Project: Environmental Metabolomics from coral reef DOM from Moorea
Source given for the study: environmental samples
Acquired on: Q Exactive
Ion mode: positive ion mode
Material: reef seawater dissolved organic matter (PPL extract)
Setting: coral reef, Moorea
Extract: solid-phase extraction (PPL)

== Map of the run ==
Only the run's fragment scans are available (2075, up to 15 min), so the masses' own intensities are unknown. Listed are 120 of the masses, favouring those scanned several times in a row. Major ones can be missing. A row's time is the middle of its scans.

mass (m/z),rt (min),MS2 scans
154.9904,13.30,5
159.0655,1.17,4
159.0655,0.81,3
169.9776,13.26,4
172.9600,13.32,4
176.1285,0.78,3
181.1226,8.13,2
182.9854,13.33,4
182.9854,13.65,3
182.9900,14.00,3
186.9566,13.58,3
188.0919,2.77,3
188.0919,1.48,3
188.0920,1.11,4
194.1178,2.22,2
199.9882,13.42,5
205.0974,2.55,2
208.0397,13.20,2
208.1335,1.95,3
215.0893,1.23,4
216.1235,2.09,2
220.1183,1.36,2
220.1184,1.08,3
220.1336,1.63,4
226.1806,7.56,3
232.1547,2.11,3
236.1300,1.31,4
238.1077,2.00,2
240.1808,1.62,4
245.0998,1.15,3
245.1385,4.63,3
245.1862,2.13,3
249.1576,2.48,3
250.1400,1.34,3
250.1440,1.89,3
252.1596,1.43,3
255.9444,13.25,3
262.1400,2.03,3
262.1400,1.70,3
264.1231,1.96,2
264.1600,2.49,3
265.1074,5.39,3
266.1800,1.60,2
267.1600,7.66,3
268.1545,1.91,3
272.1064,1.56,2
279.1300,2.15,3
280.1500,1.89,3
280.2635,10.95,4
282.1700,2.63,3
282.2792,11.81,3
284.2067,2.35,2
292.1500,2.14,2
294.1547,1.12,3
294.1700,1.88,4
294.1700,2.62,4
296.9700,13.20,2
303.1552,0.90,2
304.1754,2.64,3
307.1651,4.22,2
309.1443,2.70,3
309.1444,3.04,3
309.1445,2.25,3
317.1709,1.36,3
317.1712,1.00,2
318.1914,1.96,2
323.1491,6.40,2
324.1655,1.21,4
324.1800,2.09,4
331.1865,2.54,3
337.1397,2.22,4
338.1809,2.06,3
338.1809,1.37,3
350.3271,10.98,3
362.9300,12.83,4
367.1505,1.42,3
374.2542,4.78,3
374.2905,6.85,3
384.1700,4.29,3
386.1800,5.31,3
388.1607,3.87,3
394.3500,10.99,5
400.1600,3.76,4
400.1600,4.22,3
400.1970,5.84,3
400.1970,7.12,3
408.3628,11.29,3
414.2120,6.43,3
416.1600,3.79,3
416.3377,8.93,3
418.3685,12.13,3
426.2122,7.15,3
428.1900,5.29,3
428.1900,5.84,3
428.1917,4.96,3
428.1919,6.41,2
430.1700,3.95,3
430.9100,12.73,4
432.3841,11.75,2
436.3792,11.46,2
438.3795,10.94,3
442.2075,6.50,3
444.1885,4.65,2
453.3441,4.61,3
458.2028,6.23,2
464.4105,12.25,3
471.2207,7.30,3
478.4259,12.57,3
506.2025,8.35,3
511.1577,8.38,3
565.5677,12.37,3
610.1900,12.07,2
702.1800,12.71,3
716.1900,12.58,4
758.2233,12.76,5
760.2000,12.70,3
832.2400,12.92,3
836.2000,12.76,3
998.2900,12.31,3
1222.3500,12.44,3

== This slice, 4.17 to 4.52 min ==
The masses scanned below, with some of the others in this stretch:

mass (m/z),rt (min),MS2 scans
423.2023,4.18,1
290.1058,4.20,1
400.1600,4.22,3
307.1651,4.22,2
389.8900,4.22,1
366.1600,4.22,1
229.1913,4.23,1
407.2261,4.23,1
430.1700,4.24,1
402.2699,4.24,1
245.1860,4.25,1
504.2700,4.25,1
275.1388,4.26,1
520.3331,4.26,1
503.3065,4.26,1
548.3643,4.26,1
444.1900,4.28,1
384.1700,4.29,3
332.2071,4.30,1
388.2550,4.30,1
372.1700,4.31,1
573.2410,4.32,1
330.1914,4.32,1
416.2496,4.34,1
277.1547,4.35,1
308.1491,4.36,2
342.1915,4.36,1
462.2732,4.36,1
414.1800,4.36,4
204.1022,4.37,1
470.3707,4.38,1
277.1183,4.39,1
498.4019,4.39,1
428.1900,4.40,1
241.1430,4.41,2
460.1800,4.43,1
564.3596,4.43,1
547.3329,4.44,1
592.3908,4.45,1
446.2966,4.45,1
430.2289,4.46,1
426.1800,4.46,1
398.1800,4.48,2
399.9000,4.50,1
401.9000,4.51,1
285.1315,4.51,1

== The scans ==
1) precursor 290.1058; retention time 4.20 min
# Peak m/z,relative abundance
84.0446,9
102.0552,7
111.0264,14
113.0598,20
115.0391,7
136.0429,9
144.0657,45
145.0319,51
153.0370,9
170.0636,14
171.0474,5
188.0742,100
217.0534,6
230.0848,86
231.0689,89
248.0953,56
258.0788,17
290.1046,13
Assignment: C12H20NO5S+; most likely C12H19NO5S as [M+H]+. No structure assigned.

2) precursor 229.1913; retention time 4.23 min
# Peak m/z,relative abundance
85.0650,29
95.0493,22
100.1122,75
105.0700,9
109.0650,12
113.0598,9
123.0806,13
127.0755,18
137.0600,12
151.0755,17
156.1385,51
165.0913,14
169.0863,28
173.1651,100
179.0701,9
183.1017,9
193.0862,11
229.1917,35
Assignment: Assigned ions: 173.1651 C9H21N2O+, 156.1385 C9H18NO+, 127.0755 C7H11O2+, 100.1122 C6H14N+, 95.0493 C6H7O+, 85.0650 C5H9O+. Tentatively N-[6-(propanoylamino)hexyl]propanamide, CCC(=O)NCCCCCCNC(=O)CC (C12H24N2O2, [M+H]+). Class: Carboxylic acids and derivatives.
Candidates for C12H24N2O2 [M+H]+, with the chance of each:
0.52 N-[6-(propanoylamino)hexyl]propanamide, CCC(=O)NCCCCCCNC(=O)CC
0.48 none of these

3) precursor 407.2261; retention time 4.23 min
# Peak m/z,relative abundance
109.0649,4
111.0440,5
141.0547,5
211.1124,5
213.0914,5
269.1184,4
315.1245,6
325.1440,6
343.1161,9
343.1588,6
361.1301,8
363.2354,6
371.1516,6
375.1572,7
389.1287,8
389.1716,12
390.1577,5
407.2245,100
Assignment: Losses from the precursor: CO2 to 363.2354. Best ion formula, uncertain: C17H36NaO9+. This ion alone may not settle the call.

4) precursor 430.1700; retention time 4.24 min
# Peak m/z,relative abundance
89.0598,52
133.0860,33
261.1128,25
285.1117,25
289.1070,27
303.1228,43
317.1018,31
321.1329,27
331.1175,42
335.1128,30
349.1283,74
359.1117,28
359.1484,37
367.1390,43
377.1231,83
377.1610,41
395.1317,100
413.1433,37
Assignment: Losses from the precursor: NH3 to 413.1433, H2O + NH3 to 395.1317. Fragment formulas: 377.1231 C19H21O8+, 349.1283 C18H21O7+, 303.1228 C17H19O5+, 89.0598 C4H9O2+. C19H28NO10+; most likely C19H24O10 as [M+NH4]+. No structure assigned.

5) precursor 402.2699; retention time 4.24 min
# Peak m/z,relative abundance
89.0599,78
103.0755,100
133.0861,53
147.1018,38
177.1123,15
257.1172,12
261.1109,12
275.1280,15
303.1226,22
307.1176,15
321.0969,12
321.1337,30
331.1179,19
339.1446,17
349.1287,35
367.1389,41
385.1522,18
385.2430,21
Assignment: Losses from the precursor: NH3 to 385.2430. [M+NH4]+ of C17H36O9; a weak lead is COCCOCCOCCOCCOCCOCCOCCOCCO or something close to it.
Candidates for C17H36O9 [M+NH4]+, with the chance of each:
0.35 COCCOCCOCCOCCOCCOCCOCCOCCO
0.65 none of these

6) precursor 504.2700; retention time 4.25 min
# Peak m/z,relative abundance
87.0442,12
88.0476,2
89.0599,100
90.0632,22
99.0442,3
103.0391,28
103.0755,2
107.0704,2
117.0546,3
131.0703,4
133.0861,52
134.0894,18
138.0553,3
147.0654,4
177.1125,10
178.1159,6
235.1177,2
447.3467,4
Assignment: Fragments with one fitting formula: 133.0861 C6H13O3+, 103.0391 C4H7O3+, 89.0599 C4H9O2+, 87.0442 C4H7O2+. Commonly read as 133.0861 (polyethylene glycol unit), 89.0599 (polyethylene glycol unit), though other structures fit. Candidate ion formulas, none certain: C22H44NNaO8P+, score 0.25. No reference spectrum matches.

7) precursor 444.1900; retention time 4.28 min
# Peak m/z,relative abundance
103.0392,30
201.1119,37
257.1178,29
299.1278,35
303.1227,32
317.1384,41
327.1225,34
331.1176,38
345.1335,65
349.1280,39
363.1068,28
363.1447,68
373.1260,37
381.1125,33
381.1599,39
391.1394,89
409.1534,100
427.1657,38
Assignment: Losses from the precursor: H2O + NH3 to 409.1534. Fragments with one fitting formula: 103.0392 C4H7O3+. Formula: undetermined. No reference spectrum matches.

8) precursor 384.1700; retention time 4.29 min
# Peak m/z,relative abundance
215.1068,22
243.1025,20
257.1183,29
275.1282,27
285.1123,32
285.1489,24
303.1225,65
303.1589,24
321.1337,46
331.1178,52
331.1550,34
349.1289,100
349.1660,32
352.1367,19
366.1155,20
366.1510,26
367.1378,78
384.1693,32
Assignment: Likely metal adduct ion.

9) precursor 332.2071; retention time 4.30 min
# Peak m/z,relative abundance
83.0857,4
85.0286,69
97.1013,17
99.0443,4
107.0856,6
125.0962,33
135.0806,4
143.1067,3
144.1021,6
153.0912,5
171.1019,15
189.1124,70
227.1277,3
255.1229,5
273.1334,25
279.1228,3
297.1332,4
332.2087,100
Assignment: [M+H]+ of CAR 9:1;O2, C16H29NO6 (rule-based lipid annotation). Only the carbons, unsaturation and extra oxygens of the chain are known.

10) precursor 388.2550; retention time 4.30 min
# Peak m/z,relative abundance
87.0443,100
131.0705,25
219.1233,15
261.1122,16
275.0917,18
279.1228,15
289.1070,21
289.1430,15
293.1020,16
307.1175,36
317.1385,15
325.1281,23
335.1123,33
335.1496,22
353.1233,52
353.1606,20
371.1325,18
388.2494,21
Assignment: Ion formula C16H38NO9+; adduct and structure open. A better scan would help confirm this. Much of the strong signal is not assigned to this ion.

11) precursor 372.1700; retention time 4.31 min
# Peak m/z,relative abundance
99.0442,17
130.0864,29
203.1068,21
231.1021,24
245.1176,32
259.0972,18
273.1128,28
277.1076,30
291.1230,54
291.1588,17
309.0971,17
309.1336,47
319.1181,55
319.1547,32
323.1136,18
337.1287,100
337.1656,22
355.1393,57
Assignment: Reads as calcium adduct ion (CaC16H30NO6+).

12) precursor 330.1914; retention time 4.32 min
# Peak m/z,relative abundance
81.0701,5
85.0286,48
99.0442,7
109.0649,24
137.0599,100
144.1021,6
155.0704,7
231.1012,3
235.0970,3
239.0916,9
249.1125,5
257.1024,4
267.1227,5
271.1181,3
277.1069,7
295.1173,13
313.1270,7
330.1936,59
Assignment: CAR 9:2;O2, C16H27NO6, [M+H]+; acylcarnitine by its class-specific fragments. Only the carbons, unsaturation and extra oxygens of the chain are known.

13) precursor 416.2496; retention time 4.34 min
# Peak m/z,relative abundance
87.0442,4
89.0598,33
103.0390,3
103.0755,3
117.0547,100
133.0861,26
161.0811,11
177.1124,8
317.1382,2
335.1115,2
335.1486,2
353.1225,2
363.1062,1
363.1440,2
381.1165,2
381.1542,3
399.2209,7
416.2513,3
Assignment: [M+NH4]+ of C17H34O10; a weak lead is COC(=O)COCCOCCOCCOCCOCCOCCOCCO or something close to it.
Candidates for C17H34O10 [M+NH4]+, with the chance of each:
0.38 COC(=O)COCCOCCOCCOCCOCCOCCOCCO
0.62 none of these

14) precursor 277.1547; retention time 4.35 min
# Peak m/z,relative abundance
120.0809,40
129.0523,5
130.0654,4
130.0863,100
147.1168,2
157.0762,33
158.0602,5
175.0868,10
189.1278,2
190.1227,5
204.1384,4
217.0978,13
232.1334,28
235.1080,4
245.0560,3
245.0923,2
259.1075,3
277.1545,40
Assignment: Losses from the precursor: CH3NO to 232.1334. Peaks explained: 232.1334 C14H18NO2+, 157.0762 C10H9N2+, 130.0863 C6H12NO2+, 120.0809 C8H10N+. Best ion formula, uncertain: C15H21N2O3+.

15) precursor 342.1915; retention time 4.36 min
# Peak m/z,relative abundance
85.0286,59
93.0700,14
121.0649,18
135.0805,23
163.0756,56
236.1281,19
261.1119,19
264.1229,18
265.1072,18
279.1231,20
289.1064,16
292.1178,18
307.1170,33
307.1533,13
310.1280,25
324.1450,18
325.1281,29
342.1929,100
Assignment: Fragments: 279.1231 C15H19O5+, 163.0756 C10H11O2+, 135.0805 C9H11O+, 85.0286 C4H5O2+. acylcarnitine; CAR 10:3;O2; C17H27NO6; [M+H]+.

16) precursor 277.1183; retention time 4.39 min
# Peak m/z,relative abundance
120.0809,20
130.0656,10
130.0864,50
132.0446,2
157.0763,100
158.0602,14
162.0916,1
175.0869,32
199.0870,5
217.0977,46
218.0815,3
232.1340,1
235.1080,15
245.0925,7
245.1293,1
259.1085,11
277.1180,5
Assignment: Assigned ions: 217.0977 C12H13N2O2+, 175.0869 C10H11N2O+, 157.0763 C10H9N2+, 130.0864 C6H12NO2+. C14H17N2O4+; most likely C14H16N2O4 as [M+H]+. No structure assigned.
Candidates for C14H16N2O4 [M+H]+, with the chance of each:
0.14 COC(=O)C1CC2(O)c3ccccc3NC2N1C(C)=O
0.05 COC(=O)C(Cc1c(O)[nH]c2ccccc12)NC(C)=O
0.04 methyl 2-acetamido-3-(1-hydroxyindol-3-yl)propanoate, COC(=O)C(Cc1cn(O)c2ccccc12)NC(C)=O
0.77 none of these

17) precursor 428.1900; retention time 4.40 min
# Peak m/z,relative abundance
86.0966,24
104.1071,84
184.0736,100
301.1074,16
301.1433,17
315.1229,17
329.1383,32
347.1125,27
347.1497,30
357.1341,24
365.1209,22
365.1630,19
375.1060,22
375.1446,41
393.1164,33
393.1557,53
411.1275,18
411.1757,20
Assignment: Fragments with one fitting formula: 104.1071 C5H14NO+, 86.0966 C5H12N+. Commonly read as 104.1071 (choline), though other structures fit. Formula: undetermined. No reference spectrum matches.

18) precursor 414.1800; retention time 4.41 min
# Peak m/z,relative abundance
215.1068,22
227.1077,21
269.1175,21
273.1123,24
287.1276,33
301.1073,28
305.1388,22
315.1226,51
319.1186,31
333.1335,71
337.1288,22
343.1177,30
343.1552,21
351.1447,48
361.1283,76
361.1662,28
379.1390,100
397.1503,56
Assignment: Likely metal adduct ion.

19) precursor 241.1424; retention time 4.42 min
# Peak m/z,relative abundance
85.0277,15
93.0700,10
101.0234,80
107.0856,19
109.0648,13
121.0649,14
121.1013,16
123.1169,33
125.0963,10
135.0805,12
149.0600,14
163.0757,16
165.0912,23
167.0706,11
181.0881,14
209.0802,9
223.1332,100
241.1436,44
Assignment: Fragments with one fitting formula: 165.0912 C10H13O2+, 123.1169 C9H15+, 121.1013 C9H13+, 107.0856 C8H11+, 101.0234 C4H5O3+. Formula: undetermined. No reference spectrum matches.

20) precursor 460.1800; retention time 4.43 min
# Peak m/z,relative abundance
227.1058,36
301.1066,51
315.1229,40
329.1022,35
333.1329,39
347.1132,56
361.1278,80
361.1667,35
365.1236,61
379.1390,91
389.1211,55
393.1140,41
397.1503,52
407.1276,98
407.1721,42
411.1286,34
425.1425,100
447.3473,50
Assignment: Losses from the precursor: H2O + NH3 to 425.1425. Fragments: 379.1390 C19H23O8+, 365.1236 C18H21O8+, 361.1278 C19H21O7+, 347.1132 C18H19O7+. Ion formula C20H30NO11+; adduct and structure open.

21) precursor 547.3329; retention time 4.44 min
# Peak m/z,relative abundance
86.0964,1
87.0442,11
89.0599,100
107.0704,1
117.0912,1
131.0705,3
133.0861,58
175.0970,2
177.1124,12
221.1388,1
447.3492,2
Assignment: Likely dodecaethylene glycol, OCCOCCOCCOCCOCCOCCOCCOCCOCCOCCOCCOCCO (C24H50O13, [M+H]+).
Candidates for C24H50O13 [M+H]+, with the chance of each:
0.84 dodecaethylene glycol, OCCOCCOCCOCCOCCOCCOCCOCCOCCOCCOCCOCCO
0.16 none of these

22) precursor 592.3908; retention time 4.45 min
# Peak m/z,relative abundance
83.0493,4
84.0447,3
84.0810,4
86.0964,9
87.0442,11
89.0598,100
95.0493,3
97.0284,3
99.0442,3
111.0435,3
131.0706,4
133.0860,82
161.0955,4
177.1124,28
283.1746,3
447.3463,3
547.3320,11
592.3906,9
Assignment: Losses from the precursor: C2H7N to 547.3320. Fragment formulas: 133.0860 C6H13O3+, 89.0598 C4H9O2+. C26H58NO13+; most likely C26H54O13 as [M+NH4]+. No structure assigned. Class: Organooxygen compounds.
Candidates for C26H54O13 [M+NH4]+, with the chance of each:
0.43 CCOCCOCCOCCOCCOCCOCCOCCOCCOCCOCCOCCOCCO
0.05 OCCOCCOCCOCCOCCOCCCCOCCOCCOCCOCCOCCOCCO
0.52 none of these

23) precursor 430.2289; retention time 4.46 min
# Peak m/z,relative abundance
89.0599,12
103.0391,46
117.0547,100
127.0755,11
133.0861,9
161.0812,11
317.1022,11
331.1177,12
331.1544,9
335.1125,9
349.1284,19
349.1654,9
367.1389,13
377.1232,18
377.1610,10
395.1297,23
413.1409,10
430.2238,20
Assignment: C17H36NO11+; most likely C17H32O11 as [M+NH4]+. No structure assigned.
Candidates for C17H32O11 [M+NH4]+, with the chance of each:
0.44 COC(=O)COCCOCCOCCOCCOCCOCCOCC(=O)O
0.56 none of these

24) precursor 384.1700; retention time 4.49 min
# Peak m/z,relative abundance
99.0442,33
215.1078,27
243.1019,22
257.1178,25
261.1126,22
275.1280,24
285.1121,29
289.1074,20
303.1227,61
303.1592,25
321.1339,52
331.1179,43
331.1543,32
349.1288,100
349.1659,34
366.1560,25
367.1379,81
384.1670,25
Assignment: Likely metal adduct ion.

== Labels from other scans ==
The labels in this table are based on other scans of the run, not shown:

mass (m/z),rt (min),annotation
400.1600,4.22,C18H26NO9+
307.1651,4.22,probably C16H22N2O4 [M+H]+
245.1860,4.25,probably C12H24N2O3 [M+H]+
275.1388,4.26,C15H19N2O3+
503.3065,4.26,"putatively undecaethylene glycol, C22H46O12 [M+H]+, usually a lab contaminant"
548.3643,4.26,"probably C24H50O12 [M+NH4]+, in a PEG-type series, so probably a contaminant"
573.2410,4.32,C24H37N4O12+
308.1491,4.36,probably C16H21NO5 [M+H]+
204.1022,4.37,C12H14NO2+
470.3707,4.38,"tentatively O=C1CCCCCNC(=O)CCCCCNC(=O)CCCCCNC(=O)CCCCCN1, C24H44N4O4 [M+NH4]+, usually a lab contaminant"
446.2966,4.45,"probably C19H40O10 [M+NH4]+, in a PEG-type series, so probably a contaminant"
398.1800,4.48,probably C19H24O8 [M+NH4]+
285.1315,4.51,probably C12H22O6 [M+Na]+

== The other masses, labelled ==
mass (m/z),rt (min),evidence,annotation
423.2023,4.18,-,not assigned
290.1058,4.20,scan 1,probably C12H19NO5S [M+H]+
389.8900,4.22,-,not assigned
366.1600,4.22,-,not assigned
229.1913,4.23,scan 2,"tentatively N-[6-(propanoylamino)hexyl]propanamide, C12H24N2O2 [M+H]+"
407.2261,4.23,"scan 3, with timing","probably [M+Na]+ of the molecule that gives 402.2699 (tentatively COCCOCCOCCOCCOCCOCCOCCOCCO or an isomer), usually a lab contaminant"
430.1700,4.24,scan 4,probably C19H24O10 [M+NH4]+
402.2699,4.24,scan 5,"tentatively COCCOCCOCCOCCOCCOCCOCCOCCO or an isomer, C17H36O9 [M+NH4]+, usually a lab contaminant"
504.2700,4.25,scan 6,not assigned
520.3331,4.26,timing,"probably [M+NH4]+ of the molecule that gives 503.3065 (putatively undecaethylene glycol), usually a lab contaminant"
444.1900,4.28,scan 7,not assigned
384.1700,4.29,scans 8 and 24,probably a metal adduct ion
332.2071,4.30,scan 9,"CAR 9:1;O2, C16H29NO6 [M+H]+"
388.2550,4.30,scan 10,"probably C16H38NO9+ (the spectrum may be mixed), in a PEG-type series, so probably a contaminant"
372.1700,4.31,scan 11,probably a calcium adduct ion
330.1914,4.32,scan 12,"CAR 9:2;O2, C16H27NO6 [M+H]+"
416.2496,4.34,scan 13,"tentatively COC(=O)COCCOCCOCCOCCOCCOCCOCCO or an isomer, C17H34O10 [M+NH4]+, usually a lab contaminant"
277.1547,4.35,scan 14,tentatively C15H21N2O3+
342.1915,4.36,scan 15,"CAR 10:3;O2, C17H27NO6 [M+H]+"
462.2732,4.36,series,"likely a PEG-type polymer or detergent, in a series with steps of C2H4O"
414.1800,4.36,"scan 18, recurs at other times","probably a metal adduct ion (perhaps background, or a peak's tail)"
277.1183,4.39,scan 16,probably C14H16N2O4 [M+H]+
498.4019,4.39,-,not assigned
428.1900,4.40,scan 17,not assigned
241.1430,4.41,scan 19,not assigned
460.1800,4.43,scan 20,C20H30NO11+
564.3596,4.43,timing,"probably [M+NH4]+ of the molecule that gives 547.3329 (likely dodecaethylene glycol), usually a lab contaminant"
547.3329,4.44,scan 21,"likely dodecaethylene glycol, C24H50O13 [M+H]+, usually a lab contaminant"
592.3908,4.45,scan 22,"probably C26H54O13 [M+NH4]+, in a PEG-type series, so probably a contaminant"
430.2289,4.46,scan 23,probably C17H32O11 [M+NH4]+
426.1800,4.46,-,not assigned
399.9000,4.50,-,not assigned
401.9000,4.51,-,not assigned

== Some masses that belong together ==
- At 4.24 min, 2 masses probably come from one molecule, tentatively COCCOCCOCCOCCOCCOCCOCCOCCO or an isomer (C17H36O9), usually a lab contaminant: 402.2699 [M+NH4]+ and 407.2261 [M+Na]+.
- At 4.26 min, 2 masses probably come from one molecule, putatively undecaethylene glycol (C22H46O12), usually a lab contaminant: 503.3065 [M+H]+ and 520.3331 [M+NH4]+.
- At 4.44 min, 2 masses probably come from one molecule, likely dodecaethylene glycol (C24H50O13), usually a lab contaminant: 547.3329 [M+H]+ and 564.3596 [M+NH4]+.